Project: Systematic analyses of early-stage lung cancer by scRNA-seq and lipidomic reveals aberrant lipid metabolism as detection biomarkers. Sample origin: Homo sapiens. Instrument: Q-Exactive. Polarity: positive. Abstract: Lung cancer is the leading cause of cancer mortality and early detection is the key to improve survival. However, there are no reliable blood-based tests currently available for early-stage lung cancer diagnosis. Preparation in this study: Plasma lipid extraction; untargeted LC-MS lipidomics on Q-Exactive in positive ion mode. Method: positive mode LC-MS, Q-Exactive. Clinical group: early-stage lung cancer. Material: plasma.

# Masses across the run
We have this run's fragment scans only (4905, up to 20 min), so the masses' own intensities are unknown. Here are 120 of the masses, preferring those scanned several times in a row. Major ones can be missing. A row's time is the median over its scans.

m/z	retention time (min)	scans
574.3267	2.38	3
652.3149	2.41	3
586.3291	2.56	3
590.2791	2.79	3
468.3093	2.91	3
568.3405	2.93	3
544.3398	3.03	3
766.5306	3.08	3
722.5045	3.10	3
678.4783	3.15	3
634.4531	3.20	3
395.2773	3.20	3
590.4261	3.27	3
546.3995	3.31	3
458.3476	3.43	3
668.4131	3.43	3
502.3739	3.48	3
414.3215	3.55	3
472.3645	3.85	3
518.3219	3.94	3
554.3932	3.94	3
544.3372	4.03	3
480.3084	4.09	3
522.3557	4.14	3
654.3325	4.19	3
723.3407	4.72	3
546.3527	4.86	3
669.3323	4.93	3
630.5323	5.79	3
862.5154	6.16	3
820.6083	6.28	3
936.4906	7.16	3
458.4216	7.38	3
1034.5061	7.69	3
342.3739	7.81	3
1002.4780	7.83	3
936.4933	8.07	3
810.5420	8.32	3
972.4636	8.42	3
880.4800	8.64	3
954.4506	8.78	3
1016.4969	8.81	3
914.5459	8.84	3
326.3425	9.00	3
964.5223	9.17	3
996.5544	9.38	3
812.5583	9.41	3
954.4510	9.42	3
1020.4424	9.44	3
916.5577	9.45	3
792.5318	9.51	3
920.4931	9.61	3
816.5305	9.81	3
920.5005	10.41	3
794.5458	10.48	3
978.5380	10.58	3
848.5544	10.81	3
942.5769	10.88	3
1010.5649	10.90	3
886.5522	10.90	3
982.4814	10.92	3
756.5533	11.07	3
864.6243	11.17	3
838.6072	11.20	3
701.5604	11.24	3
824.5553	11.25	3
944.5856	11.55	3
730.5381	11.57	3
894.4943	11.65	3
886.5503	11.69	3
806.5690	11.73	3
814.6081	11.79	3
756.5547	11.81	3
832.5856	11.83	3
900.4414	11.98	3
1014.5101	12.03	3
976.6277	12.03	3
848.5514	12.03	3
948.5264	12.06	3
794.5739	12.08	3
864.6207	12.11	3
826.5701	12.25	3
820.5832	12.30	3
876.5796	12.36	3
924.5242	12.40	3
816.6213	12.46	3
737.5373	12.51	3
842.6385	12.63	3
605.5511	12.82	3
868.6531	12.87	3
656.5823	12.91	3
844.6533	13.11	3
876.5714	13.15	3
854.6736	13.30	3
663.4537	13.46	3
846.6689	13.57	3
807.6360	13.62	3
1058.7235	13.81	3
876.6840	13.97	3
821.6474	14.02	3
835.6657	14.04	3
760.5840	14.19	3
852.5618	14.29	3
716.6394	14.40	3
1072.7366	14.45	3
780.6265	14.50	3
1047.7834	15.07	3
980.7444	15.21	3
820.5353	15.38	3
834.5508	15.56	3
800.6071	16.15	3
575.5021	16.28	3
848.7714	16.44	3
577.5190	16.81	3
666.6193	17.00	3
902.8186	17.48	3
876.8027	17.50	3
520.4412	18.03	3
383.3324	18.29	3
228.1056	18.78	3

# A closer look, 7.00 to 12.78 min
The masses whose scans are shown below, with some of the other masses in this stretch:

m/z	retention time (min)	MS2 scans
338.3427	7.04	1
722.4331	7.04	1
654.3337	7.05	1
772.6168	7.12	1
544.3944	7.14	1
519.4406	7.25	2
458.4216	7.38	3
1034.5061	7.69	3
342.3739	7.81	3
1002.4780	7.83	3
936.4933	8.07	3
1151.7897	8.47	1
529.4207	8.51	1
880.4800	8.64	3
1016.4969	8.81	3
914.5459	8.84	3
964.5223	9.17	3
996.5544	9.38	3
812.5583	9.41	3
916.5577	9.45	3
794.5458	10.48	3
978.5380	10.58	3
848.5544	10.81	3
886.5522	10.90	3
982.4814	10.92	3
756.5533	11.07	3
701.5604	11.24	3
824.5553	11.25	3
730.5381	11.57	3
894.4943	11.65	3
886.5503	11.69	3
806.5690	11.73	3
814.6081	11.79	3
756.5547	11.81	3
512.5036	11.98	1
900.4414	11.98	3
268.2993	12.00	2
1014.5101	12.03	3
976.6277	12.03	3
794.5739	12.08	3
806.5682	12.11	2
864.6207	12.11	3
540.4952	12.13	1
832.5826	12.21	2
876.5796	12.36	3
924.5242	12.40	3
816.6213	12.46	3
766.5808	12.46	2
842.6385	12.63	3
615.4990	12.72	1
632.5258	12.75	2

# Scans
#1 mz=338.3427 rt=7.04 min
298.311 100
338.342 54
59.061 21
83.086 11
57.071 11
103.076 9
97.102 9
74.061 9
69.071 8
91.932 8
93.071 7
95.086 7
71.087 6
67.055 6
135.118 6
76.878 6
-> Tentatively the lipid FA 22:1 amide (C22H43NO, [M+H]+). Confidence 0.63.
Assigned peaks: 338.342 C22H44NO+ (precursor); 298.311 C19H40NO+; 135.118 C10H15+; 97.102 C7H13+; 95.086 C7H11+; 93.071 C7H9+; 83.086 C6H11+; 74.061 C3H8NO+; 71.087 C5H11+; 69.071 C5H9+; 67.055 C5H7+; 57.071 C4H9+

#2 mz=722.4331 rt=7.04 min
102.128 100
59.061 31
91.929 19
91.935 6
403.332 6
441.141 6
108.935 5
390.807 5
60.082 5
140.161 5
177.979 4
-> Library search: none. No formula scored well. Fragments with one fitting formula: 102.128 C6H16N+, 59.061 C2H7N2+.

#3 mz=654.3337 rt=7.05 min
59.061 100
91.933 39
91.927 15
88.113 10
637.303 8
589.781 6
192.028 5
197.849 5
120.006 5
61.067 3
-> Tentative composition C33H54NO8P2+. A better scan would help confirm this. Some main peaks are unassigned, so the spectrum may be mixed.

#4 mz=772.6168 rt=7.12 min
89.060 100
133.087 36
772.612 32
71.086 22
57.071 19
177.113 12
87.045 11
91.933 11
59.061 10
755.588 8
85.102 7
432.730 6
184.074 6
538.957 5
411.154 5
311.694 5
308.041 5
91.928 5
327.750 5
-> [M+NH4]+ of C40H82O12; a weak lead is CCCCCCCCCCCCCCCCCCOCCOCCOCCOCCOCCOCCOCCOCCOCCOCCOCCO or something close to it. Confidence 0.62.
Assigned peaks: 772.612 C40H86NO12+ (precursor); 755.588 C40H83O12+; 177.113 C8H17O4+; 133.087 C6H13O3+; 89.060 C4H9O2+; 87.045 C4H7O2+; 85.102 C6H13+; 71.086 C5H11+; 57.071 C4H9+

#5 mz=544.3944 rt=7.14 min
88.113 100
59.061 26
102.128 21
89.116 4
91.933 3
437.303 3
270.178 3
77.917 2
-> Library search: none. No formula scored well. Fragments with one fitting formula: 102.128 C6H16N+, 88.113 C5H14N+, 59.061 C2H7N2+.

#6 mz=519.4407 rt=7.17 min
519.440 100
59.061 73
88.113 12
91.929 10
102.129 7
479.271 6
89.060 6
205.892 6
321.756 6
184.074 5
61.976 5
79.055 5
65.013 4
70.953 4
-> Composition C31H60NaO4+; not identified further. Another ion of the same compound would help confirm this.

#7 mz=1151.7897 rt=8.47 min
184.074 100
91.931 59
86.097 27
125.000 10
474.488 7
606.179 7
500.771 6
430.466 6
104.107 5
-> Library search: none. No formula scored well. Fragments with one fitting formula: 104.107 C5H14NO+, 86.097 C5H12N+.

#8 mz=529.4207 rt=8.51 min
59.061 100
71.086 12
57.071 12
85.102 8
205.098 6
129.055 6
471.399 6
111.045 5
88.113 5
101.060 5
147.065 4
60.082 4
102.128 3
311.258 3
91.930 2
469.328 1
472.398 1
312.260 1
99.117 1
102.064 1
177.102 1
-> Composition C29H57N2O6+; not identified further. Another ion of the same compound would help confirm this. Confidence 0.90.
Assigned peaks: 205.098 C11H13N2O2+; 147.065 C6H11O4+; 129.055 C6H9O3+; 111.045 C6H7O2+; 101.060 C5H9O2+; 88.113 C5H14N+; 85.102 C6H13+; 71.086 C5H11+; 59.061 C2H7N2+; 57.071 C4H9+

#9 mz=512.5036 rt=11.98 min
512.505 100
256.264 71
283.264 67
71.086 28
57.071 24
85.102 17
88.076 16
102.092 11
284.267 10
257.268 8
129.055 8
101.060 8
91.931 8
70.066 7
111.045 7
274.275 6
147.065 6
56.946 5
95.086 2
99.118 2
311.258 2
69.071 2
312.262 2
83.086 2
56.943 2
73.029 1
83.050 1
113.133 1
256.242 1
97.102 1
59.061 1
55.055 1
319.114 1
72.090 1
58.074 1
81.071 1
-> Composition C32H66NO3+; not identified further. Confidence 0.99.
Assigned peaks: 512.505 C32H66NO3+ (precursor); 283.264 C18H35O2+; 274.275 C16H36NO2+; 256.264 C16H34NO+; 129.055 C6H9O3+; 111.045 C6H7O2+; 101.060 C5H9O2+; 85.102 C6H13+; 71.086 C5H11+; 57.071 C4H9+

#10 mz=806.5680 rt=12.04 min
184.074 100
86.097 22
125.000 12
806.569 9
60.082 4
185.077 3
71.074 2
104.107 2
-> Fragments are those of a phosphatidylcholine. Mass fits PC 38:6, C46H80NO8P, as [M+H]+.
Assigned peaks: 806.569 C46H81NO8P+ (precursor); 184.074 C5H15NO4P+; 125.000 C2H6O4P+; 86.097 C5H12N+

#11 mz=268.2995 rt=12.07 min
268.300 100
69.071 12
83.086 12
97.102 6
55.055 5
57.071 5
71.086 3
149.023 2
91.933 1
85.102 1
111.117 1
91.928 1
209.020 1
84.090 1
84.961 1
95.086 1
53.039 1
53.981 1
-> Composition C18H38N+; not identified further. Confidence 1.00.
Assigned peaks: 268.300 C18H38N+ (precursor); 111.117 C8H15+; 97.102 C7H13+; 95.086 C7H11+; 85.102 C6H13+; 83.086 C6H11+; 71.086 C5H11+; 69.071 C5H9+; 57.071 C4H9+; 55.055 C4H7+; 53.039 C4H5+

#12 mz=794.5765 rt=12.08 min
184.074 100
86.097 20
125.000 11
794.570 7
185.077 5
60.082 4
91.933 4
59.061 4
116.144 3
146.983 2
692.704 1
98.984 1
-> Ion C45H81NO8P+, likely [M+H]+ of C45H80NO8P; structure open. Confidence 0.98.
Assigned peaks: 794.570 C45H81NO8P+ (precursor); 184.074 C5H15NO4P+; 125.000 C2H6O4P+; 86.097 C5H12N+; 60.082 C3H10N+

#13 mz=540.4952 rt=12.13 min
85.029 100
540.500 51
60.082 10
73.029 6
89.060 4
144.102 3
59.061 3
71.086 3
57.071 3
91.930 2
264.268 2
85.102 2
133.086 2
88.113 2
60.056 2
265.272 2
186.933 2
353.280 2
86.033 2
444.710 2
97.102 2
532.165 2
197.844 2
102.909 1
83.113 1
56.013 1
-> Composition C33H66NO4+; not identified further. Confidence 1.00. Likely class: Fatty Acyls.
Assigned peaks: 540.500 C33H66NO4+ (precursor); 85.029 C4H5O2+; 73.029 C3H5O2+; 60.082 C3H10N+

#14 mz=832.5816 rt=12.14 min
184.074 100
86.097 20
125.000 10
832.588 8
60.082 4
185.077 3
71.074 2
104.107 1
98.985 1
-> Level 3: PC 40:7 | C48H82NO8P | [M+H]+.
Assigned peaks: 832.588 C48H83NO8P+ (precursor); 184.074 C5H15NO4P+; 125.000 C2H6O4P+; 86.097 C5H12N+

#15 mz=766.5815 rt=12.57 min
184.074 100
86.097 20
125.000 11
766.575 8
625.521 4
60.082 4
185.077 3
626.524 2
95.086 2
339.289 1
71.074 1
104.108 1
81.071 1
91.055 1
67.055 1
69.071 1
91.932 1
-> PC O-36:5, C44H81NO7P, [M]+ (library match). Only the total of carbons and double bonds is known.
Assigned peaks: 766.575 C44H81NO7P+ (precursor); 184.074 C5H15NO4P+; 125.000 C2H6O4P+; 104.108 C5H14NO+; 86.097 C5H12N+; 81.071 C6H9+

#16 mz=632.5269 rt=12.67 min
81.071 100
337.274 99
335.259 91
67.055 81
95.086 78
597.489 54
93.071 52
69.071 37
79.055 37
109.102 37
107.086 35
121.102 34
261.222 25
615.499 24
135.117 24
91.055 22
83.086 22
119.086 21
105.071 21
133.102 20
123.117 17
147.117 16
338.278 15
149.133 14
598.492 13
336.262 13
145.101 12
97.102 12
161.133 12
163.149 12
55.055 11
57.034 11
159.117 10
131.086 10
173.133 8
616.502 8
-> Lipid: DG 18:2_18:3 (C39H66O5, [M+NH4]+). Double-bond positions are not determined.
Assigned peaks: 615.499 C39H67O5+; 597.489 C39H65O4+; 337.274 C21H37O3+; 335.259 C21H35O3+; 261.222 C18H29O+; 173.133 C13H17+; 163.149 C12H19+; 161.133 C12H17+; 159.117 C12H15+; 149.133 C11H17+; 147.117 C11H15+; 145.101 C11H13+; 135.117 C10H15+; 133.102 C10H13+; 131.086 C10H11+; 123.117 C9H15+; 121.102 C9H13+; 119.086 C9H11+; 109.102 C8H13+; 107.086 C8H11+; 105.071 C8H9+; 97.102 C7H13+; 95.086 C7H11+; 93.071 C7H9+; 91.055 C7H7+; 83.086 C6H11+; 81.071 C6H9+; 79.055 C6H7+; 69.071 C5H9+; 67.055 C5H7+; 57.034 C3H5O+; 55.055 C4H7+

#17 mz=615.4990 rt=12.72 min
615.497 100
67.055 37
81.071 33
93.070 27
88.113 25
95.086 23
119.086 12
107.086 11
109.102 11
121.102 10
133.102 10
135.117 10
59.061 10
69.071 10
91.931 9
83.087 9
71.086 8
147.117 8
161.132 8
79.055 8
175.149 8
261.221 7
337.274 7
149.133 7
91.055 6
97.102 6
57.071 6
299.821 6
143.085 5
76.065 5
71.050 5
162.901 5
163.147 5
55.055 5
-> Appears at about the same time as scan 16, and the two masses fit one molecule, C39H66O5, as [M+NH4]+ there and [M+H]+ here. So this ion is probably C39H67O5+.
Assigned peaks: 615.497 C39H67O5+ (precursor); 337.274 C21H37O3+; 261.221 C18H29O+; 175.149 C13H19+; 161.132 C12H17+; 149.133 C11H17+; 147.117 C11H15+; 135.117 C10H15+; 133.102 C10H13+; 121.102 C9H13+; 119.086 C9H11+; 109.102 C8H13+; 107.086 C8H11+; 97.102 C7H13+; 95.086 C7H11+; 93.070 C7H9+; 91.055 C7H7+; 83.087 C6H11+; 81.071 C6H9+; 79.055 C6H7+; 71.086 C5H11+; 71.050 C4H7O+; 69.071 C5H9+; 67.055 C5H7+; 57.071 C4H9+; 55.055 C4H7+

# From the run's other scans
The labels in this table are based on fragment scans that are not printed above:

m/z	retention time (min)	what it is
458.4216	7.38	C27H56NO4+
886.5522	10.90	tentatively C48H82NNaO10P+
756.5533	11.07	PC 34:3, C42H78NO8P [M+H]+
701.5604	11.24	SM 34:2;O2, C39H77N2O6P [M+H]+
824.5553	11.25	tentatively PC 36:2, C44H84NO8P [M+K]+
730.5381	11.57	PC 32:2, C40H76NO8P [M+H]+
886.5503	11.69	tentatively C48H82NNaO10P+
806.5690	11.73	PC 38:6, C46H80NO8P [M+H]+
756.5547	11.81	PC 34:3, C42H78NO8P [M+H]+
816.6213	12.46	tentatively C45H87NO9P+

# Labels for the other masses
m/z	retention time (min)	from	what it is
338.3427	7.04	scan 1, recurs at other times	tentatively FA 22:1 amide, C22H43NO [M+H]+, usually a lab contaminant (perhaps background, or a peak's tail)
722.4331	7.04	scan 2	unassigned
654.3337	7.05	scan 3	tentatively C33H54NO8P2+ (the spectrum may be mixed)
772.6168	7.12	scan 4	tentatively CCCCCCCCCCCCCCCCCCOCCOCCOCCOCCOCCOCCOCCOCCOCCOCCOCCO or an isomer, C40H82O12 [M+NH4]+, usually a lab contaminant
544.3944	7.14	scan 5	unassigned
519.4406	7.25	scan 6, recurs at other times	probably C31H60NaO4+ (perhaps background, or a peak's tail)
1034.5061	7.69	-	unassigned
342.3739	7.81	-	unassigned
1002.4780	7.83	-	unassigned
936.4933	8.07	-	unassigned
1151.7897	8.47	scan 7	unassigned
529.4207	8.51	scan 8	probably C29H57N2O6+
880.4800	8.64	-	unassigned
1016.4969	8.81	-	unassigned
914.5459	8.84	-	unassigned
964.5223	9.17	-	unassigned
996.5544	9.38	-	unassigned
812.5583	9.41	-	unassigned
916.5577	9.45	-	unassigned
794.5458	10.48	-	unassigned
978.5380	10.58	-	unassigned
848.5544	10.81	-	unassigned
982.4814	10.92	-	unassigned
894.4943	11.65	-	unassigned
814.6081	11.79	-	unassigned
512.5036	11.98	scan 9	C32H66NO3+
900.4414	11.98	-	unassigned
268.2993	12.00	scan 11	C18H38N+
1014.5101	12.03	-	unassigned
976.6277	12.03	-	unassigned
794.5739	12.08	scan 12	probably C45H80NO8P [M+H]+
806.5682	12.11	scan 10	PC 38:6, C46H80NO8P [M+H]+
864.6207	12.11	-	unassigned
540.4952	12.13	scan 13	C33H66NO4+
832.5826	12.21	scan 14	PC 40:7, C48H82NO8P [M+H]+
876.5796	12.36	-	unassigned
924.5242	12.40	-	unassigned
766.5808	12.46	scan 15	putatively PC O-36:5, C44H81NO7P [M]+
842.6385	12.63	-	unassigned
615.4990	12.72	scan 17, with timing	probably [M+H]+ of the molecule that gives 632.5258 (DG 18:2_18:3)
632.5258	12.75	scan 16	DG 18:2_18:3, C39H66O5 [M+NH4]+

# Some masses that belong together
- At 12.75 min, 2 masses probably come from one molecule, DG 18:2_18:3 (C39H66O5): 632.5258 [M+NH4]+ and 615.4990 [M+H]+.